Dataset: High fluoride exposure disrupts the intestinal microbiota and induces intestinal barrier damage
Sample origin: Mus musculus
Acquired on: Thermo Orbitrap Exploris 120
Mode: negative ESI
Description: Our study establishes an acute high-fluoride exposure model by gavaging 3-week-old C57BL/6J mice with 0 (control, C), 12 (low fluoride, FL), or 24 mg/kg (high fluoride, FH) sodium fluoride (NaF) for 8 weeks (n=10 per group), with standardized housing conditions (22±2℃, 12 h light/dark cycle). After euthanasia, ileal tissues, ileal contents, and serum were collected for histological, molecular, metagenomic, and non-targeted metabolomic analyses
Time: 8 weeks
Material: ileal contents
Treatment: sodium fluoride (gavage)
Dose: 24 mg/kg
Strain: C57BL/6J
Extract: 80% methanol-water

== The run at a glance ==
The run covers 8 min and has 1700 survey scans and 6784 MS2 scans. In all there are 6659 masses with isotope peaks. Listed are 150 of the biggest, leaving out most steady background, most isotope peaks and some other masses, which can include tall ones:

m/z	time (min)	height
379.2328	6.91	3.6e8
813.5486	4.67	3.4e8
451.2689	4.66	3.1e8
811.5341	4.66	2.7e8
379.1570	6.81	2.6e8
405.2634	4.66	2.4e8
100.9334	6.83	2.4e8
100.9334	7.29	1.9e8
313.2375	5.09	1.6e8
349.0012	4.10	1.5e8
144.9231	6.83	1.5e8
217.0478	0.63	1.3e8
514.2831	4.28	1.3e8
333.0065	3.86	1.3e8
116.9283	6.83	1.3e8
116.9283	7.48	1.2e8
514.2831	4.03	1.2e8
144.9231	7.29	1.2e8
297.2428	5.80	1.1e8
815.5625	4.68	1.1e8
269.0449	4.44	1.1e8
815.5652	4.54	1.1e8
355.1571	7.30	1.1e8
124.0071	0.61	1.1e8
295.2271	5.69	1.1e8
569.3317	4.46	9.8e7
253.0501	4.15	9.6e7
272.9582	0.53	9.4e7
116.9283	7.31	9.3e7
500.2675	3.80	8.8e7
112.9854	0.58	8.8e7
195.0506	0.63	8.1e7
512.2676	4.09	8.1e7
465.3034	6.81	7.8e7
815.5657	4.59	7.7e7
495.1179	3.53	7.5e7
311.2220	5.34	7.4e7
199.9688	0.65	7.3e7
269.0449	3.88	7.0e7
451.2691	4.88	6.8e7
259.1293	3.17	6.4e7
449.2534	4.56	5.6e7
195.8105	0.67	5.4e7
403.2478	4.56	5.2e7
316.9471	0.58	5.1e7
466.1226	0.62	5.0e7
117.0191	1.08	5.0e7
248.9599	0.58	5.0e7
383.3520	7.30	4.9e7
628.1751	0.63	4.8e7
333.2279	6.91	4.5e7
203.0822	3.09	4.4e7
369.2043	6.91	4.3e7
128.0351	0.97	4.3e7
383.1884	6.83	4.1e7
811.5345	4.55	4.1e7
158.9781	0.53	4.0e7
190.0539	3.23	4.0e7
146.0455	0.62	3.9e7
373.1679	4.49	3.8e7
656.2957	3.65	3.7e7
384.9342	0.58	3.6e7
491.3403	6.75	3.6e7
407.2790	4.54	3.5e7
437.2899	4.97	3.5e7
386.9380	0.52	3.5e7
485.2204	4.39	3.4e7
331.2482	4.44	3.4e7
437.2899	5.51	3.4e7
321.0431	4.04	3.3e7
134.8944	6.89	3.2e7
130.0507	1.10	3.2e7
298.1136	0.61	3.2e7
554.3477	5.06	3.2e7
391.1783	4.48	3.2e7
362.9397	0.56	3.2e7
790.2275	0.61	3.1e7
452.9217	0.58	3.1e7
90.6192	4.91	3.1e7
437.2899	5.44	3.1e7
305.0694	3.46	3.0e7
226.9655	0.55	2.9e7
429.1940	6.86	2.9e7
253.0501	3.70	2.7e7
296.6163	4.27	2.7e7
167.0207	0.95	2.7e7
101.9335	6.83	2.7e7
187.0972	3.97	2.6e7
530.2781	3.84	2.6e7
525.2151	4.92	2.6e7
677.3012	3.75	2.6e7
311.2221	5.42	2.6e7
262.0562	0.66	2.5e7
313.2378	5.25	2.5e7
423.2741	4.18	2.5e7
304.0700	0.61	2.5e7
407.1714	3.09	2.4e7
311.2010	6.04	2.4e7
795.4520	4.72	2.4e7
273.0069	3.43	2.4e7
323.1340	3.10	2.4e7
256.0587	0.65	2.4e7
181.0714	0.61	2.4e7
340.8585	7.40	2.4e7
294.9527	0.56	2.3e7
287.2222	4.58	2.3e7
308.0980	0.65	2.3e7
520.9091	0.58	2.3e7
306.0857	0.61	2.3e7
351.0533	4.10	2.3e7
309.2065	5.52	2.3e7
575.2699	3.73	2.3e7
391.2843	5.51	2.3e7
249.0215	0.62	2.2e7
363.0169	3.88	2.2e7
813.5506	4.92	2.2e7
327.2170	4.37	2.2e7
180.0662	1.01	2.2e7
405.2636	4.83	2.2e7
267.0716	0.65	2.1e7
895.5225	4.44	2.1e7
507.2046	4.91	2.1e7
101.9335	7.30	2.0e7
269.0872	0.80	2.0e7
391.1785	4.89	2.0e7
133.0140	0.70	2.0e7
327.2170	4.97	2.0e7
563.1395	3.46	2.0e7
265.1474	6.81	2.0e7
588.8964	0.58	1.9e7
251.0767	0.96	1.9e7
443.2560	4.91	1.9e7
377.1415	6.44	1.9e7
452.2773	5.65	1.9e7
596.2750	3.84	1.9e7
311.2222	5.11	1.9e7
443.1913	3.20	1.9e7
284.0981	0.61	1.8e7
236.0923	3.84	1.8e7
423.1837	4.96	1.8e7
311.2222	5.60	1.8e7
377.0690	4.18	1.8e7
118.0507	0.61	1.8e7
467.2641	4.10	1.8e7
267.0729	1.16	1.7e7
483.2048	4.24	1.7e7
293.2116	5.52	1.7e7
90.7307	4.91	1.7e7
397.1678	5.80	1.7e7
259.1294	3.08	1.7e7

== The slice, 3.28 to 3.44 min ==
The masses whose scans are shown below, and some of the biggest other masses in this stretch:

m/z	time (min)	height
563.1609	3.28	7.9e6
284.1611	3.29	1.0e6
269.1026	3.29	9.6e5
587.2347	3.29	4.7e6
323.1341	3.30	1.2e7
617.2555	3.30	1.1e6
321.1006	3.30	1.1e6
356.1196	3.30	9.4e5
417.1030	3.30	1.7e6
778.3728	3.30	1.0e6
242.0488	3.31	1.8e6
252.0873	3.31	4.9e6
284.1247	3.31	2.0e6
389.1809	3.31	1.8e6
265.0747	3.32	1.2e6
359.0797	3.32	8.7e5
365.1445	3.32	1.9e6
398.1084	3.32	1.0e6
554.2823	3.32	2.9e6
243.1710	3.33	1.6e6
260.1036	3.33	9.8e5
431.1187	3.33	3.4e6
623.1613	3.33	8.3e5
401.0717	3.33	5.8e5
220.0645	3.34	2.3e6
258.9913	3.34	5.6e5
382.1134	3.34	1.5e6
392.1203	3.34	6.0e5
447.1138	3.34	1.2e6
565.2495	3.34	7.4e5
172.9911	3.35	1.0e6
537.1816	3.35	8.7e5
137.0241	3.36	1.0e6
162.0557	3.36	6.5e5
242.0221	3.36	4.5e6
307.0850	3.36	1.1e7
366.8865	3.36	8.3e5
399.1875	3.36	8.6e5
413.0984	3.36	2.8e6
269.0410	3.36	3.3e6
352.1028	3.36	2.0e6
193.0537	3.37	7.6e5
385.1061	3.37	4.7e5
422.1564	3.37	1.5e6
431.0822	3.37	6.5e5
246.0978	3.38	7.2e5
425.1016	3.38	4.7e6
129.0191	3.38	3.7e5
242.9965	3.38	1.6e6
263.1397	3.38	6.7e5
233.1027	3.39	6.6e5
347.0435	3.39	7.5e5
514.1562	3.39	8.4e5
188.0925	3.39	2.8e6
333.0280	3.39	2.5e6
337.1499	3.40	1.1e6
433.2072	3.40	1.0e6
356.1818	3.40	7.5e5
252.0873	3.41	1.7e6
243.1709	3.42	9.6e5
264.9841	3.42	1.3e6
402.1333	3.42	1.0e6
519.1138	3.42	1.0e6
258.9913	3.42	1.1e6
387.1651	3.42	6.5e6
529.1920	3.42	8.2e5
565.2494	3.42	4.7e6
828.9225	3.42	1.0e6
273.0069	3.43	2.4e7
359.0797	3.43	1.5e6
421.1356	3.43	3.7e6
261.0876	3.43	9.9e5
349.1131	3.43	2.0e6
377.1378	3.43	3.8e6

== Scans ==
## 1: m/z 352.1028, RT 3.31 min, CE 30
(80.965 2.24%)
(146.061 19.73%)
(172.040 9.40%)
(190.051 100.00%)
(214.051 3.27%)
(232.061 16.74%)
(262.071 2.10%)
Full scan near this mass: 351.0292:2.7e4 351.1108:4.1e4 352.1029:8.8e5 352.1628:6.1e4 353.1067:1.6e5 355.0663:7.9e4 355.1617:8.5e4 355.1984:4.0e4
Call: Ion C16H18NO8-, likely [M-H]- of C16H19NO8; structure open.
Fragment ions: 146.061 = C9H8NO-; 172.040 = C10H6NO2-; 190.051 = C10H8NO3-; 232.061 = C12H10NO4-

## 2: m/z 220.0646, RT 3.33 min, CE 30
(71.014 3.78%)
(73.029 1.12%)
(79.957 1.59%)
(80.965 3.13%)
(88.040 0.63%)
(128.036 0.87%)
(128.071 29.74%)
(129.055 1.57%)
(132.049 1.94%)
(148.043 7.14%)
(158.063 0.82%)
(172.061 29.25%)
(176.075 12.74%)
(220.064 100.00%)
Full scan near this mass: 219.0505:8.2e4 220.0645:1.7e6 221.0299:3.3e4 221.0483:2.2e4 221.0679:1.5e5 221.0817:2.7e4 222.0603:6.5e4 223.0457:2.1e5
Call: Ion C8H14NO4S-, likely [M-H]- of C8H15NO4S; structure open.
Fragment ions: 71.014 = C3H3O2-; 80.965 = HO3S-; 128.071 = C6H10NO2-; 129.055 = C6H9O3-; 132.049 = C5H10NOS-; 148.043 = C5H10NO2S-; 172.061 = C7H10NO4-; 176.075 = C7H14NO2S-; 220.064 = precursor
Chance of each structure for C8H15NO4S [M-H]-: N-lactoyl-Methionine, CSCCC(NC(=O)C(C)O)C(=O)O 13%; 2-(1-carboxyethylamino)-4-methylsulfanylbutanoic acid, CSCCC(NC(C)C(=O)O)C(=O)O 10%; not listed 77%

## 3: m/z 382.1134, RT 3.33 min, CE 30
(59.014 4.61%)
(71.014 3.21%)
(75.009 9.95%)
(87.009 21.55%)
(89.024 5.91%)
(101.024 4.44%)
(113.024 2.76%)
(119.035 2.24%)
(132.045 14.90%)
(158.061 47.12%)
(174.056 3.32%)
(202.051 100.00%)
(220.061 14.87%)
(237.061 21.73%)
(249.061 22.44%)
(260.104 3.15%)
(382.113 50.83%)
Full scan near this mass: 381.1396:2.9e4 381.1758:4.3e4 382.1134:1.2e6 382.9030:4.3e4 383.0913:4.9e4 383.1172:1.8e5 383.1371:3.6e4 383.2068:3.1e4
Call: Ion C17H20NO9-, likely [M-H]- of C17H21NO9; structure open.
Fragment ions: 59.014 = C2H3O2-; 75.009 = C2H3O3-; 87.009 = C3H3O3-; 89.024 = C3H5O3-; 101.024 = C4H5O3-; 132.045 = C8H6NO-; 158.061 = C10H8NO-; 202.051 = C11H8NO3-; 220.061 = C11H10NO4-; 237.061 = C8H13O8-; 249.061 = C9H13O8-; 382.113 = precursor
Chance of each structure for C17H21NO9 [M-H]-: O=C(O)C(Cc1c[nH]c2ccc(O)cc12)OC1OC(CO)C(O)C(O)C1O (in silico) 9%; O=C(O)C(CC1C(=O)Nc2ccccc21)OC1OC(CO)C(O)C(O)C1O (in silico) 3%; not listed 88%

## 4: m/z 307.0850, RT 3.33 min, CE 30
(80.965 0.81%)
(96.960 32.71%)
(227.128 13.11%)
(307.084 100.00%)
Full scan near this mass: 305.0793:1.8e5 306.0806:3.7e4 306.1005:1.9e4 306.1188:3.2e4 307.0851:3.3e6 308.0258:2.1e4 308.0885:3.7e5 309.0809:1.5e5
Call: Ion C12H19O7S-, likely [M-H]- of C12H20O7S; structure open.
Fragment ions: 96.960 = HO4S-; 227.128 = C12H19O4-; 307.084 = precursor

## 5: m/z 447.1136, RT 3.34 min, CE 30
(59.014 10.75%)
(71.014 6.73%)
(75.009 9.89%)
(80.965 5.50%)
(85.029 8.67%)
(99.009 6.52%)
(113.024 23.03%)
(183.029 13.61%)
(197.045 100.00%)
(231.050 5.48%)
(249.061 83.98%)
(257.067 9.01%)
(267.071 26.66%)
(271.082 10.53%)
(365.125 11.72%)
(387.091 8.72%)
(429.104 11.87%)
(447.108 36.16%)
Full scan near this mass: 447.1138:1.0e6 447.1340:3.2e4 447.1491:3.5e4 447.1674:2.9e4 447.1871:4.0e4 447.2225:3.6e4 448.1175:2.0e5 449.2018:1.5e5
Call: Ion formula C18H23O13-; adduct and structure open.
Fragment ions: 59.014 = C2H3O2-; 71.014 = C3H3O2-; 75.009 = C2H3O3-; 85.029 = C4H5O2-; 99.009 = C4H3O3-; 113.024 = C5H5O3-; 183.029 = C8H7O5-; 197.045 = C9H9O5-; 231.050 = C9H11O7-; 249.061 = C9H13O8-; 257.067 = C11H13O7-; 267.071 = C9H15O9-; 271.082 = C12H15O7-; 429.104 = C18H21O12-; 447.108 = precursor

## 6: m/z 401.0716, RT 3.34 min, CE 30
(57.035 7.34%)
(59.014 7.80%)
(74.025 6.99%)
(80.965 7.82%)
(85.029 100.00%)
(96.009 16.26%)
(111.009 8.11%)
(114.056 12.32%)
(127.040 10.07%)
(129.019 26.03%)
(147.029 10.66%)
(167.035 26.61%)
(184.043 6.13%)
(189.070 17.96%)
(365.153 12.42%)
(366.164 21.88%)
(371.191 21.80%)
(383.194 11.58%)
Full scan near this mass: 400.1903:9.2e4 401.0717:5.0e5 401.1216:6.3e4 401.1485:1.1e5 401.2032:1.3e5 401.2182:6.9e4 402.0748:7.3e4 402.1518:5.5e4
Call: By mass alone: 129.019 C5H5O4-, 127.040 C6H7O3-, 114.056 C5H8NO2-, 111.009 C5H3O3-, 96.009 C4H2NO2-, 85.029 C4H5O2-, 74.025 C2H4NO2-, 59.014 C2H3O2-, 57.035 C3H5O-.

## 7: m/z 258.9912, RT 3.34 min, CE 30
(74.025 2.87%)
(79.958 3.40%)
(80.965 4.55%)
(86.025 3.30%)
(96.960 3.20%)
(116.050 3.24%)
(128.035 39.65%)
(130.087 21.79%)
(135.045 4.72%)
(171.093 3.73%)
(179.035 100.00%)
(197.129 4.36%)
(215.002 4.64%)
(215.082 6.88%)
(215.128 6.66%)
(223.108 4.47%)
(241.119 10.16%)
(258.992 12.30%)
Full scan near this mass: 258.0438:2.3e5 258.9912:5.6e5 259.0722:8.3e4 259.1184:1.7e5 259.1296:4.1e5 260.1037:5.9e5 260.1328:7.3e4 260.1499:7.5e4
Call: Ion C9H7O7S-, likely [M-H]- of C9H8O7S; structure open.
Fragment ions: 80.965 = HO3S-; 135.045 = C8H7O2-; 179.035 = C9H7O4-; 215.002 = C8H7O5S-; 258.992 = precursor
Chance of each structure for C9H8O7S [M-H]-: 2-hydroxy-3-(4-sulfooxyphenyl)prop-2-enoic acid, O=C(O)C(O)=Cc1ccc(OS(=O)(=O)O)cc1 7%; caffeic acid 3-sulfate, O=C(O)C=Cc1ccc(O)c(OS(=O)(=O)O)c1 6%; Caffeic acid 4-O-sulfate, O=C(O)C=Cc1ccc(OS(=O)(=O)O)c(O)c1 5%; not listed 82%

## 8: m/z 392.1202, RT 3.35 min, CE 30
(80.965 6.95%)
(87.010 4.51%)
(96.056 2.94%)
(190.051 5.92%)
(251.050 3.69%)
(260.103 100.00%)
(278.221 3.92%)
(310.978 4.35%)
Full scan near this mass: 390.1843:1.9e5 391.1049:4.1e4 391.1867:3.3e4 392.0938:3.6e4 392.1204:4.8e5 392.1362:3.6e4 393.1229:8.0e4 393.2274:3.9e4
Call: No annotation.

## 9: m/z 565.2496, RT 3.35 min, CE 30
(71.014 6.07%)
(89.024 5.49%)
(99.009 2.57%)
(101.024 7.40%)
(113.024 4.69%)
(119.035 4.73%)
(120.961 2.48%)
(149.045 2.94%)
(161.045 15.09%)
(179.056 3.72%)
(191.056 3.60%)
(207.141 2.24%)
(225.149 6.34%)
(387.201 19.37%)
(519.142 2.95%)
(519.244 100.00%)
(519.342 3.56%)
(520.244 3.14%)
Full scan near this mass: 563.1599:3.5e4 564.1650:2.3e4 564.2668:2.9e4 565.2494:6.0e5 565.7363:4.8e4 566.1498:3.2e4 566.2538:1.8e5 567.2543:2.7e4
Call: Level 3: related to the [M+HCOO]- ion of 2-Cyclohexen-1-one, 3,5,5-trimethyl-4-[3-[(6-O-beta-D-xylopyranosyl-beta-D-glucopyranosyl)oxy]butyl]-, CC1=C(CCC(C)OC2OC(COC3OCC(O)C(O)C3O)C(O)C(O)C2O)C(C)(C)CC(=O)C1, with +O (+15.9949 Da). 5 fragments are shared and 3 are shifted. Likely C24H40O12, observed as [M+HCOO]-. Most simply an extra oxygen (hydroxylated or oxidized form), position undetermined. The link is tentative.
Fragment ions: 89.024 = C3H5O3-; 101.024 = C4H5O3-; 113.024 = C5H5O3-; 149.045 = C5H9O5-; 161.045 = C6H9O5-; 191.056 = C7H11O6-; 225.149 = C13H21O3-; 387.201 = C19H31O8-; 519.244 = C24H39O12-

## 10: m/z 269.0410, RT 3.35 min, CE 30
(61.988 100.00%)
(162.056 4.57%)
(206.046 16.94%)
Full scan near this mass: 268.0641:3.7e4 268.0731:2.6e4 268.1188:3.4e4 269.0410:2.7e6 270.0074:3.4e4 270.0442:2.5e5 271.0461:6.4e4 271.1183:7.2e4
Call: Ion formula C10H9N2O7-; adduct and structure open.
Fragment ions: 162.056 = C9H8NO2-

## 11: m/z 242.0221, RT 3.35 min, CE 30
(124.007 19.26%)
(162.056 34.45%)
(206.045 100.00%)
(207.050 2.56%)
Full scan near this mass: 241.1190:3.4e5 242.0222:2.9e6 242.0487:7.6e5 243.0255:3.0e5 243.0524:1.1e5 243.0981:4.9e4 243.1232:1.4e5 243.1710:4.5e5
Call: Ion formula C10H9ClNO4-; adduct and structure open.
Fragment ions: 162.056 = C9H8NO2-; 206.045 = C10H8NO4-

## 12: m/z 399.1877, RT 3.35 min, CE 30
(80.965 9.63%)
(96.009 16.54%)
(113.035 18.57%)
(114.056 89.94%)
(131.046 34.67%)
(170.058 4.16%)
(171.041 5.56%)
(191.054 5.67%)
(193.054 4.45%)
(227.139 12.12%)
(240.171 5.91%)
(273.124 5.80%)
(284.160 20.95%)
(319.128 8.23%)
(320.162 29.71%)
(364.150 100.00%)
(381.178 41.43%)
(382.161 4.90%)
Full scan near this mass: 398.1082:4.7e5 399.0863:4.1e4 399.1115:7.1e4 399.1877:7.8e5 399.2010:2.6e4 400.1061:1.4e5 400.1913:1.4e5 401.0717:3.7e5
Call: Ion C17H27N4O7-, likely [M-H]- of C17H28N4O7; structure open.
Fragment ions: 96.009 = C4H2NO2-; 113.035 = C4H5N2O2-; 114.056 = C5H8NO2-; 131.046 = C4H7N2O3-; 170.058 = C6H8N3O3-; 171.041 = C6H7N2O4-; 227.139 = C11H19N2O3-; 240.171 = C12H22N3O2-; 273.124 = C15H17N2O3-; 284.160 = C13H22N3O4-; 320.162 = C16H22N3O4-; 364.150 = C17H22N3O6-; 381.178 = C17H25N4O6-; 382.161 = C17H24N3O7-
Chance of each structure for C17H28N4O7 [M-H]-: CCC(C)C(NC(=O)CNC(=O)C(N)CC(=O)O)C(=O)N1CCCC1C(=O)O (in silico) 9%; CC(C)CC(NC(=O)CNC(=O)C(N)CC(=O)O)C(=O)N1CCCC1C(=O)O (in silico) 7%; not listed 84%

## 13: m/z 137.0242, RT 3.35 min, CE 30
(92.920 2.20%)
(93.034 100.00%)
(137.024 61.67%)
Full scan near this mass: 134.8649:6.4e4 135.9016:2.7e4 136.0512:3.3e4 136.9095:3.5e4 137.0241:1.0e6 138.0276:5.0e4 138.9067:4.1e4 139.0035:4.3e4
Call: Ion formula C7H5O3-; adduct and structure open. May be an in-source fragment.
Fragment ions: 93.034 = C6H5O-; 137.024 = precursor

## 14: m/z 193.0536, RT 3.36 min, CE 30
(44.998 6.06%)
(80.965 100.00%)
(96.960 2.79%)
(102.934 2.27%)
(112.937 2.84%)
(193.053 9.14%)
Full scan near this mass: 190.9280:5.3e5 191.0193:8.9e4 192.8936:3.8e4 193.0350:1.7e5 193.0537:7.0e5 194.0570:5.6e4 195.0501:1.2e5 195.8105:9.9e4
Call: Ion C7H13O4S-, likely [M-H]- of C7H14O4S; structure open.
Fragment ions: 44.998 = CHO2-; 80.965 = HO3S-; 193.053 = precursor
Chance of each structure for C7H14O4S [M-H]-: 3-oxoheptane-1-sulfonic acid, CCCCC(=O)CCS(=O)(=O)O 39%; CC(C)CC(=O)CCS(=O)(=O)O (in silico) 4%; 1-oxoheptane-1-sulfonic acid, CCCCCCC(=O)S(=O)(=O)O 3%; not listed 54%

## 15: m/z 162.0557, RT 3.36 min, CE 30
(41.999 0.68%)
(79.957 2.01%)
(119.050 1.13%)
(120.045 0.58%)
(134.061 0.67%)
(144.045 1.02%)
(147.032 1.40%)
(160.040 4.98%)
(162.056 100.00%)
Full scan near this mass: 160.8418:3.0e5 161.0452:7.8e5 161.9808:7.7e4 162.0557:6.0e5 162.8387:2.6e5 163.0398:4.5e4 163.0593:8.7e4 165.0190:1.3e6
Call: Comes out with scan 11, which has this ion among its fragments, so it may be a piece formed before the scan. Going by this scan only: Ion C9H8NO2-, likely [M-H]- of C9H9NO2; structure open.

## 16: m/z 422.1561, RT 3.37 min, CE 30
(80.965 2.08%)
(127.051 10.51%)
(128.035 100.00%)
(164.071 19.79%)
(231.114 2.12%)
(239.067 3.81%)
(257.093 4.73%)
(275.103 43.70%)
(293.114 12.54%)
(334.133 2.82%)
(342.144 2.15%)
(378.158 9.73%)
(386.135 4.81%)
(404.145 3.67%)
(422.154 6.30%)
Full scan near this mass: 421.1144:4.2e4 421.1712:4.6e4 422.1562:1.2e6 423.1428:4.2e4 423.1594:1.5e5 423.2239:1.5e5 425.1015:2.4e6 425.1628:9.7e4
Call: Ion C19H24N3O8-, likely [M-H]- of C19H25N3O8; structure open.
Fragment ions: 127.051 = C5H7N2O2-; 128.035 = C5H6NO3-; 164.071 = C9H10NO2-; 257.093 = C14H13N2O3-; 275.103 = C14H15N2O4-; 293.114 = C14H17N2O5-; 386.135 = C19H20N3O6-; 422.154 = precursor
Chance of each structure for C19H25N3O8 [M-H]-: Glu-Glu-Phe, NC(CCC(=O)O)C(=O)NC(CCC(=O)O)C(=O)NC(Cc1ccccc1)C(=O)O 23%; NC(CCC(=O)NC(CCC(=O)O)C(=O)NC(Cc1ccccc1)C(=O)O)C(=O)O (in silico) 6%; not listed 71%

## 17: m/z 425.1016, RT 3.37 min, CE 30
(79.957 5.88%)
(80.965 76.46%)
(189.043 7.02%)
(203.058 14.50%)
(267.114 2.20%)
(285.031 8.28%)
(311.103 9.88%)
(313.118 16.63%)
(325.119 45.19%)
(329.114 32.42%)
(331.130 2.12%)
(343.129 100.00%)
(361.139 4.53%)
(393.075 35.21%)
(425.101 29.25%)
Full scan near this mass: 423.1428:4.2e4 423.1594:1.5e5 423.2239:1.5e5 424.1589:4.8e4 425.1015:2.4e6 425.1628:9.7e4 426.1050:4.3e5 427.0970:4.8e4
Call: Ion C18H21N2O8S-, likely [M-H]- of C18H22N2O8S; structure open.
Fragment ions: 80.965 = HO3S-; 203.058 = C11H9NO3-•; 311.103 = C17H15N2O4-; 313.118 = C17H17N2O4-; 325.119 = C18H17N2O4-; 329.114 = C17H17N2O5-; 343.129 = C18H19N2O5-; 361.139 = C18H21N2O6-; 393.075 = C17H17N2O7S-; 425.101 = precursor

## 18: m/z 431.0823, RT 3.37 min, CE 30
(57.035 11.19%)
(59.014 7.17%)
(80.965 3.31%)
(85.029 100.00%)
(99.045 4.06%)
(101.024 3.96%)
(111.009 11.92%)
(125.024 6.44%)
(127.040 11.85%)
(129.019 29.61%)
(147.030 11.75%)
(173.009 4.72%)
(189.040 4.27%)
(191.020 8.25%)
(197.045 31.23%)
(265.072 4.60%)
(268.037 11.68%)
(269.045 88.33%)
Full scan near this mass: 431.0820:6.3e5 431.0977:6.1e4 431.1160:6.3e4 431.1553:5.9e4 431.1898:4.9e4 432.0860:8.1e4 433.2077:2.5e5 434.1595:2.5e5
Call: Tentative composition C17H19O13-.
Fragment ions: 57.035 = C3H5O-; 59.014 = C2H3O2-; 85.029 = C4H5O2-; 99.045 = C5H7O2-; 111.009 = C5H3O3-; 125.024 = C6H5O3-; 127.040 = C6H7O3-; 129.019 = C5H5O4-; 147.030 = C5H7O5-; 173.009 = C6H5O6-; 189.040 = C7H9O6-; 191.020 = C6H7O7-; 197.045 = C9H9O5-; 265.072 = C13H13O6-; 268.037 = C15H8O5-•; 269.045 = C15H9O5-

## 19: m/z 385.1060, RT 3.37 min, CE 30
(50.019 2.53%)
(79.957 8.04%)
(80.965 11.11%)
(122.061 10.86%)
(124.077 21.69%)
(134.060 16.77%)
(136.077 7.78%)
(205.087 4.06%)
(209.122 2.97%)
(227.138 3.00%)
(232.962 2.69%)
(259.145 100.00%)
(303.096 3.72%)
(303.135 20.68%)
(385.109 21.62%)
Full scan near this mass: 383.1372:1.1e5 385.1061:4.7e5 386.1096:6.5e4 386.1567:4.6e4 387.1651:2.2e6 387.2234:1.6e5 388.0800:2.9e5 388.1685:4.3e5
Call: By mass alone: 136.077 C8H10NO-, 134.060 C8H8NO-, 124.077 C7H10NO-, 122.061 C7H8NO-. Ranked ion formulas (unconfirmed): C16H21N2O7S- 0.20.

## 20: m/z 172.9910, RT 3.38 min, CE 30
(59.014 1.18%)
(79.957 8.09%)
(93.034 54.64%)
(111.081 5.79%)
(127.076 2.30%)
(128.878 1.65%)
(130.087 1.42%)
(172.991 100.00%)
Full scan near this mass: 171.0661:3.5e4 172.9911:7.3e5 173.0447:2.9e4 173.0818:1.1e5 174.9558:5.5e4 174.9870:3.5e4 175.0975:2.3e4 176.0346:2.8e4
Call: C6H6O4S, seen as [M-H]-; assigned to Phenylsulfate, O=S(=O)(O)Oc1ccccc1. Class: Organic sulfuric acids and derivatives.
Fragment ions: 93.034 = C6H5O-; 172.991 = precursor
Chance of each structure for C6H6O4S [M-H]-: Phenylsulfate, O=S(=O)(O)Oc1ccccc1 92%; not listed 8%

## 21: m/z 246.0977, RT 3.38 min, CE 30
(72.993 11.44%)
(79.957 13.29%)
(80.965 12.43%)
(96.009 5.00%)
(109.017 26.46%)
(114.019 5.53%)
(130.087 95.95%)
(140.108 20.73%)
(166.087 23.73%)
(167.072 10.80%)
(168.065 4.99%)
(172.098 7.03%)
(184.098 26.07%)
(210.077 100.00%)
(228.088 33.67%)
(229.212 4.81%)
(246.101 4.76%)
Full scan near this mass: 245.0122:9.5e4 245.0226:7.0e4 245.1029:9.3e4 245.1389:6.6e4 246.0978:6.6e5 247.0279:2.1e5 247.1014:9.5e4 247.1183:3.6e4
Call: Ion C10H16NO6-, likely [M-H]- of C10H17NO6; structure open.
Fragment ions: 72.993 = C2HO3-; 96.009 = C4H2NO2-; 109.017 = C5H3NO2-•; 114.019 = C4H4NO3-; 130.087 = C6H12NO2-; 140.108 = C8H14NO-; 166.087 = C9H12NO2-; 167.072 = C9H11O3-; 168.065 = C8H10NO3-; 172.098 = C8H14NO3-; 184.098 = C9H14NO3-; 210.077 = C10H12NO4-; 228.088 = C10H14NO5-; 246.101 = precursor
Chance of each structure for C10H17NO6 [M-H]-: CCC(C)C(NC(=O)CC(O)C(=O)O)C(=O)O 23%; CCC(C)C(NC(=O)C(O)CC(=O)O)C(=O)O (in silico) 5%; not listed 72%

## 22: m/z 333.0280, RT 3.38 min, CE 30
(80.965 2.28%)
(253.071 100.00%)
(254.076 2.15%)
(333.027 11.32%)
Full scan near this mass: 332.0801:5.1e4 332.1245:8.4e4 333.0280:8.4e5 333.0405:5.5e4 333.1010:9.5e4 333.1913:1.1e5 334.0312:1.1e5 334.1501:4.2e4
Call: Ion C12H13O9S-, likely [M-H]- of C12H14O9S; structure open.
Fragment ions: 253.071 = C12H13O6-; 333.027 = precursor
Chance of each structure for C12H14O9S [M-H]-: O=C(C=Cc1ccc(O)c(O)c1)OCC(CO)OS(=O)(=O)O (in silico) 7%; O=C(C=Cc1ccc(O)c(O)c1)OCC(O)COS(=O)(=O)O (in silico) 5%; not listed 88%

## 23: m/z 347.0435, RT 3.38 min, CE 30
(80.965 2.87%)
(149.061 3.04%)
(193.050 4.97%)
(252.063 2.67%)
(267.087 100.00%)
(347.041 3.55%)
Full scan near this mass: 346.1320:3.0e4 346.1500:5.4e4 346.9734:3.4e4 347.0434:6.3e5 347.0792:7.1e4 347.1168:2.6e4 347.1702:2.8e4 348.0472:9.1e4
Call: Ion formula C13H15O9S-; adduct and structure open.
Fragment ions: 193.050 = C10H9O4-; 267.087 = C13H15O6-; 347.041 = precursor

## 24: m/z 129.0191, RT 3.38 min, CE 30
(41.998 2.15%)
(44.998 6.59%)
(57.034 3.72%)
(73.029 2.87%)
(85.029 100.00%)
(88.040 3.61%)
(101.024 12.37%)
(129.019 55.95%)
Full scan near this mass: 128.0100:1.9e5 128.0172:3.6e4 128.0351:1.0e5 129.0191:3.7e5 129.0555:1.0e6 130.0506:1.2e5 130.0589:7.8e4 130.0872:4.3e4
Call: Ion C5H5O4-, likely [M-H]- of C5H6O4; structure open.
Fragment ions: 44.998 = CHO2-; 85.029 = C4H5O2-; 101.024 = C4H5O3-; 129.019 = precursor
Chance of each structure for C5H6O4 [M-H]-: Citraconic acid, CC(=CC(=O)O)C(=O)O 17%; 2-methyl-3,4-dioxobutanoic acid, CC(C(=O)O)C(=O)C=O 7%; O=C1CCC(C(=O)O)O1 4%; 2,5-dioxopentanoic acid, O=CCCC(=O)C(=O)O 4%; not listed 68%

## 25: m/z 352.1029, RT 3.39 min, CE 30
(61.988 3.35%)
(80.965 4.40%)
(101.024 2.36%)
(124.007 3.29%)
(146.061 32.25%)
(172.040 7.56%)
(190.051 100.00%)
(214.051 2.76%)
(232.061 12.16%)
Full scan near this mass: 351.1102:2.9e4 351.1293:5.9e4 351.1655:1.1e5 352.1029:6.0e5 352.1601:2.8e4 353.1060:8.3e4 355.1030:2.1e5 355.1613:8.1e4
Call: Ion C16H18NO8-, likely [M-H]- of C16H19NO8; structure open.
Fragment ions: 146.061 = C9H8NO-; 172.040 = C10H6NO2-; 190.051 = C10H8NO3-; 232.061 = C12H10NO4-

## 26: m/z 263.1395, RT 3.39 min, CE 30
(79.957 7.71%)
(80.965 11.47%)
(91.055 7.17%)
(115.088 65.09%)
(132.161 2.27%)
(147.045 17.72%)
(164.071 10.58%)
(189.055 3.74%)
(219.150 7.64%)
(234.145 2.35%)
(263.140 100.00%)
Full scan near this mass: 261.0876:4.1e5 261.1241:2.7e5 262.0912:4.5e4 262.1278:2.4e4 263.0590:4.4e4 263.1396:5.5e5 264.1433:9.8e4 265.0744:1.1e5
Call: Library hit: Valylphenylalanine; C14H20N2O3; [M-H]-; O=C(O)C(Cc1ccccc1)NC(=O)C(N)C(C)C.
Fragment ions: 91.055 = C7H7-; 115.088 = C5H11N2O-; 147.045 = C9H7O2-; 164.071 = C9H10NO2-; 219.150 = C13H19N2O-; 263.140 = precursor

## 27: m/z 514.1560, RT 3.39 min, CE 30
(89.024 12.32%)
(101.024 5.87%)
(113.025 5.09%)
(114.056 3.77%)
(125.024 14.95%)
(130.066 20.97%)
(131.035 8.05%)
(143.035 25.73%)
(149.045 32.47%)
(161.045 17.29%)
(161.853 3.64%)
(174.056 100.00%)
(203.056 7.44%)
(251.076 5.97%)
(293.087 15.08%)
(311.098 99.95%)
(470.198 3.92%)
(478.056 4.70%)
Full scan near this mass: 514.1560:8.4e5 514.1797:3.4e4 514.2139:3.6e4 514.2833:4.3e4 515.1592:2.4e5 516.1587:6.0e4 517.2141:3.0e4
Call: Ion formula C22H28NO13-; adduct and structure open. Class: Indoles and derivatives.
Fragment ions: 89.024 = C3H5O3-; 101.024 = C4H5O3-; 113.025 = C5H5O3-; 125.024 = C6H5O3-; 130.066 = C9H8N-; 131.035 = C5H7O4-; 143.035 = C6H7O4-; 149.045 = C5H9O5-; 161.045 = C6H9O5-; 174.056 = C10H8NO2-; 203.056 = C8H11O6-; 251.076 = C9H15O8-; 293.087 = C11H17O9-; 311.098 = C11H19O10-

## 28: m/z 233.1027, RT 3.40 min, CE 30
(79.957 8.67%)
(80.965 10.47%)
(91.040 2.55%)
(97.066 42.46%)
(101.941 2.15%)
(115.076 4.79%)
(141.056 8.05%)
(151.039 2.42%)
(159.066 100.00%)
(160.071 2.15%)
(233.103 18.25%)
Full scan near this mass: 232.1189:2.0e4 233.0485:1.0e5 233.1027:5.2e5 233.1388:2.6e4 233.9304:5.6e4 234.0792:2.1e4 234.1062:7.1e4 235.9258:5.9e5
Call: Ion formula C10H17O6-; adduct and structure open.
Fragment ions: 97.066 = C6H9O-; 115.076 = C6H11O2-; 141.056 = C7H9O3-; 159.066 = C7H11O4-; 233.103 = precursor

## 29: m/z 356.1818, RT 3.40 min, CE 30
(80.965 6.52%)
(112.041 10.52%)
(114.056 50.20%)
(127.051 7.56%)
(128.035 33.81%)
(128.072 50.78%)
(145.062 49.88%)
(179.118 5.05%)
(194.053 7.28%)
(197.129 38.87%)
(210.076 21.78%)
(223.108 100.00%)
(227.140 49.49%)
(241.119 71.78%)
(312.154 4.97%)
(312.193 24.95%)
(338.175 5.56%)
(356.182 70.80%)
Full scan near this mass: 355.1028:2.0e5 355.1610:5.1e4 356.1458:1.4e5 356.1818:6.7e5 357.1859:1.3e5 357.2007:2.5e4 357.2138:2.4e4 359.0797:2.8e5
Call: Ion C16H26N3O6-, likely [M-H]- of C16H27N3O6; structure open.
Fragment ions: 112.041 = C5H6NO2-; 114.056 = C5H8NO2-; 127.051 = C5H7N2O2-; 128.035 = C5H6NO3-; 128.072 = C6H10NO2-; 145.062 = C5H9N2O3-; 179.118 = C10H15N2O-; 197.129 = C10H17N2O2-; 210.076 = C10H12NO4-; 223.108 = C11H15N2O3-; 227.140 = C11H19N2O3-; 241.119 = C11H17N2O4-; 356.182 = precursor
Chance of each structure for C16H27N3O6 [M-H]-: Glu-Leu-Pro, CC(C)CC(NC(=O)C(N)CCC(=O)O)C(=O)N1CCCC1C(=O)O 9%; Glu-Ile-Pro, CCC(C)C(NC(=O)C(N)CCC(=O)O)C(=O)N1CCCC1C(=O)O 6%; not listed 85%

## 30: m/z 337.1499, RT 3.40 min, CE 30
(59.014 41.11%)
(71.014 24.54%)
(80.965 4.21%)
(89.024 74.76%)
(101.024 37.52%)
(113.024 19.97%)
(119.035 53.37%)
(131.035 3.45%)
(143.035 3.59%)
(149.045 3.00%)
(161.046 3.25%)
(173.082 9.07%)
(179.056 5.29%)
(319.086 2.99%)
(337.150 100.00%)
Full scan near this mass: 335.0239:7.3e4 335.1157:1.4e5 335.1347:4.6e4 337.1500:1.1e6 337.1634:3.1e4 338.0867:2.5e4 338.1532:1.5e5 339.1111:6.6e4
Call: Ion formula C14H25O9-; adduct and structure open.
Fragment ions: 59.014 = C2H3O2-; 71.014 = C3H3O2-; 89.024 = C3H5O3-; 101.024 = C4H5O3-; 113.024 = C5H5O3-; 119.035 = C4H7O4-; 131.035 = C5H7O4-; 143.035 = C6H7O4-; 149.045 = C5H9O5-; 161.046 = C6H9O5-; 173.082 = C8H13O4-; 179.056 = C6H11O6-; 337.150 = precursor

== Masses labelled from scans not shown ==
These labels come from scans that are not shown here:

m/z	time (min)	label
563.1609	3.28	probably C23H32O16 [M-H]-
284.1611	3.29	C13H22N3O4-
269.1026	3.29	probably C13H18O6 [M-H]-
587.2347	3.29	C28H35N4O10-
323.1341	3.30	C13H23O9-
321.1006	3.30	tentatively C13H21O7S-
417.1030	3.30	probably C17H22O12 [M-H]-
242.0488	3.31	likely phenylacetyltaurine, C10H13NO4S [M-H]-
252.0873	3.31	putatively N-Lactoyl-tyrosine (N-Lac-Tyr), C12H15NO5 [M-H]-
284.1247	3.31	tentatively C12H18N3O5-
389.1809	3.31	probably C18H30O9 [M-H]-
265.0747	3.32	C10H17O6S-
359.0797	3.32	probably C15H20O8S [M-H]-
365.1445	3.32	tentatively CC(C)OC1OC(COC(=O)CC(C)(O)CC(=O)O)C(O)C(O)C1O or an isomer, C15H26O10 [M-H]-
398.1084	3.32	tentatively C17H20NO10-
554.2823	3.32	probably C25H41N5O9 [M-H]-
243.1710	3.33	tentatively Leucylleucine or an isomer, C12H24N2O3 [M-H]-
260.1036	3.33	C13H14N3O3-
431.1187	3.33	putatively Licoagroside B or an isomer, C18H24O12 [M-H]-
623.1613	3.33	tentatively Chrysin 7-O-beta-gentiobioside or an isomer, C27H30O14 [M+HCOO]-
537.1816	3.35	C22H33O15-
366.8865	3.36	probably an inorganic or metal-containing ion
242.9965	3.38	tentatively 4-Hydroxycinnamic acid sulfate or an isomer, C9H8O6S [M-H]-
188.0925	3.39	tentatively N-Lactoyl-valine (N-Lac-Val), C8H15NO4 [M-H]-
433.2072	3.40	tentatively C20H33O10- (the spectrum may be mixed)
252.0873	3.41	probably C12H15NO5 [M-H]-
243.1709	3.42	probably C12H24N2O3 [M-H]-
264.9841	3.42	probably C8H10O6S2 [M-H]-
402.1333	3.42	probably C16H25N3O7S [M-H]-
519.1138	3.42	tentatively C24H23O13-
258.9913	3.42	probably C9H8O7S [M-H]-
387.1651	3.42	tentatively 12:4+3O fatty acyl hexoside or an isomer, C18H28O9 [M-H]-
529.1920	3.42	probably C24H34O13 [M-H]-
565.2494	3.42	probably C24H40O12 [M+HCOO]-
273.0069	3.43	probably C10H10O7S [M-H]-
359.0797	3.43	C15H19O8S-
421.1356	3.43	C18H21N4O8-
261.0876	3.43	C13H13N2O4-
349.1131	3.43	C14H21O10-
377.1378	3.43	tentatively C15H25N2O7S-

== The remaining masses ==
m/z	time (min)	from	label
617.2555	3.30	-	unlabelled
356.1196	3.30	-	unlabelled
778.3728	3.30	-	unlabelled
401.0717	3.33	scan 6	unlabelled
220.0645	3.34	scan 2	probably C8H15NO4S [M-H]-
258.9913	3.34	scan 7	probably C9H8O7S [M-H]-
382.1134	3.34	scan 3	probably C17H21NO9 [M-H]-
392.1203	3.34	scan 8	unlabelled
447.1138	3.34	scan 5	C18H23O13-
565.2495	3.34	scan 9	probably C24H40O12 [M+HCOO]-
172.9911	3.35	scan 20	Phenylsulfate, C6H6O4S [M-H]-
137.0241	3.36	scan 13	C7H5O3-
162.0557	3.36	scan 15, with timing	C9H8NO2-, probably an in-source fragment of the molecule that gives 242.0221 (C10H9NO4)
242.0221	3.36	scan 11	C10H9ClNO4-, which with 269.0410, 413.0984 and 162.0557 fits [M+Cl]- of C10H9NO4
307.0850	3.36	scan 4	probably C12H20O7S [M-H]-
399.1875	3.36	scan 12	probably C17H28N4O7 [M-H]-
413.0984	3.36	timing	probably [2M-H]- of the molecule that gives 242.0221 (C10H9NO4)
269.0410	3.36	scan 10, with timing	probably [M+NO3]- of the molecule that gives 242.0221 (C10H9NO4)
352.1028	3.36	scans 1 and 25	probably C16H19NO8 [M-H]-
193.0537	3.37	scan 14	probably C7H14O4S [M-H]-
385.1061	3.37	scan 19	unlabelled
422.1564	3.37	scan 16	probably C19H25N3O8 [M-H]-
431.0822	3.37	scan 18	tentatively C17H19O13-
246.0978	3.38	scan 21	probably C10H17NO6 [M-H]-
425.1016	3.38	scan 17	probably C18H22N2O8S [M-H]-
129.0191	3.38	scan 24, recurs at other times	probably C5H6O4 [M-H]- (perhaps background, or a peak's tail)
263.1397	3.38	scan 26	putatively Valylphenylalanine, C14H20N2O3 [M-H]-
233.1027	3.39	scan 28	C10H17O6-
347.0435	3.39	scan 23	C13H15O9S-
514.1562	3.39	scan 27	C22H28NO13-
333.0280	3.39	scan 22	probably C12H14O9S [M-H]-
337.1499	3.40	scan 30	C14H25O9-
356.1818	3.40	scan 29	probably C16H27N3O6 [M-H]-
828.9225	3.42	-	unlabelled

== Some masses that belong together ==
- At 3.36 min, 4 masses probably come from one molecule, C10H9NO4: 242.0221 [M+Cl]-, 269.0410 [M+NO3]-, 413.0984 [2M-H]- and 162.0557 fragment.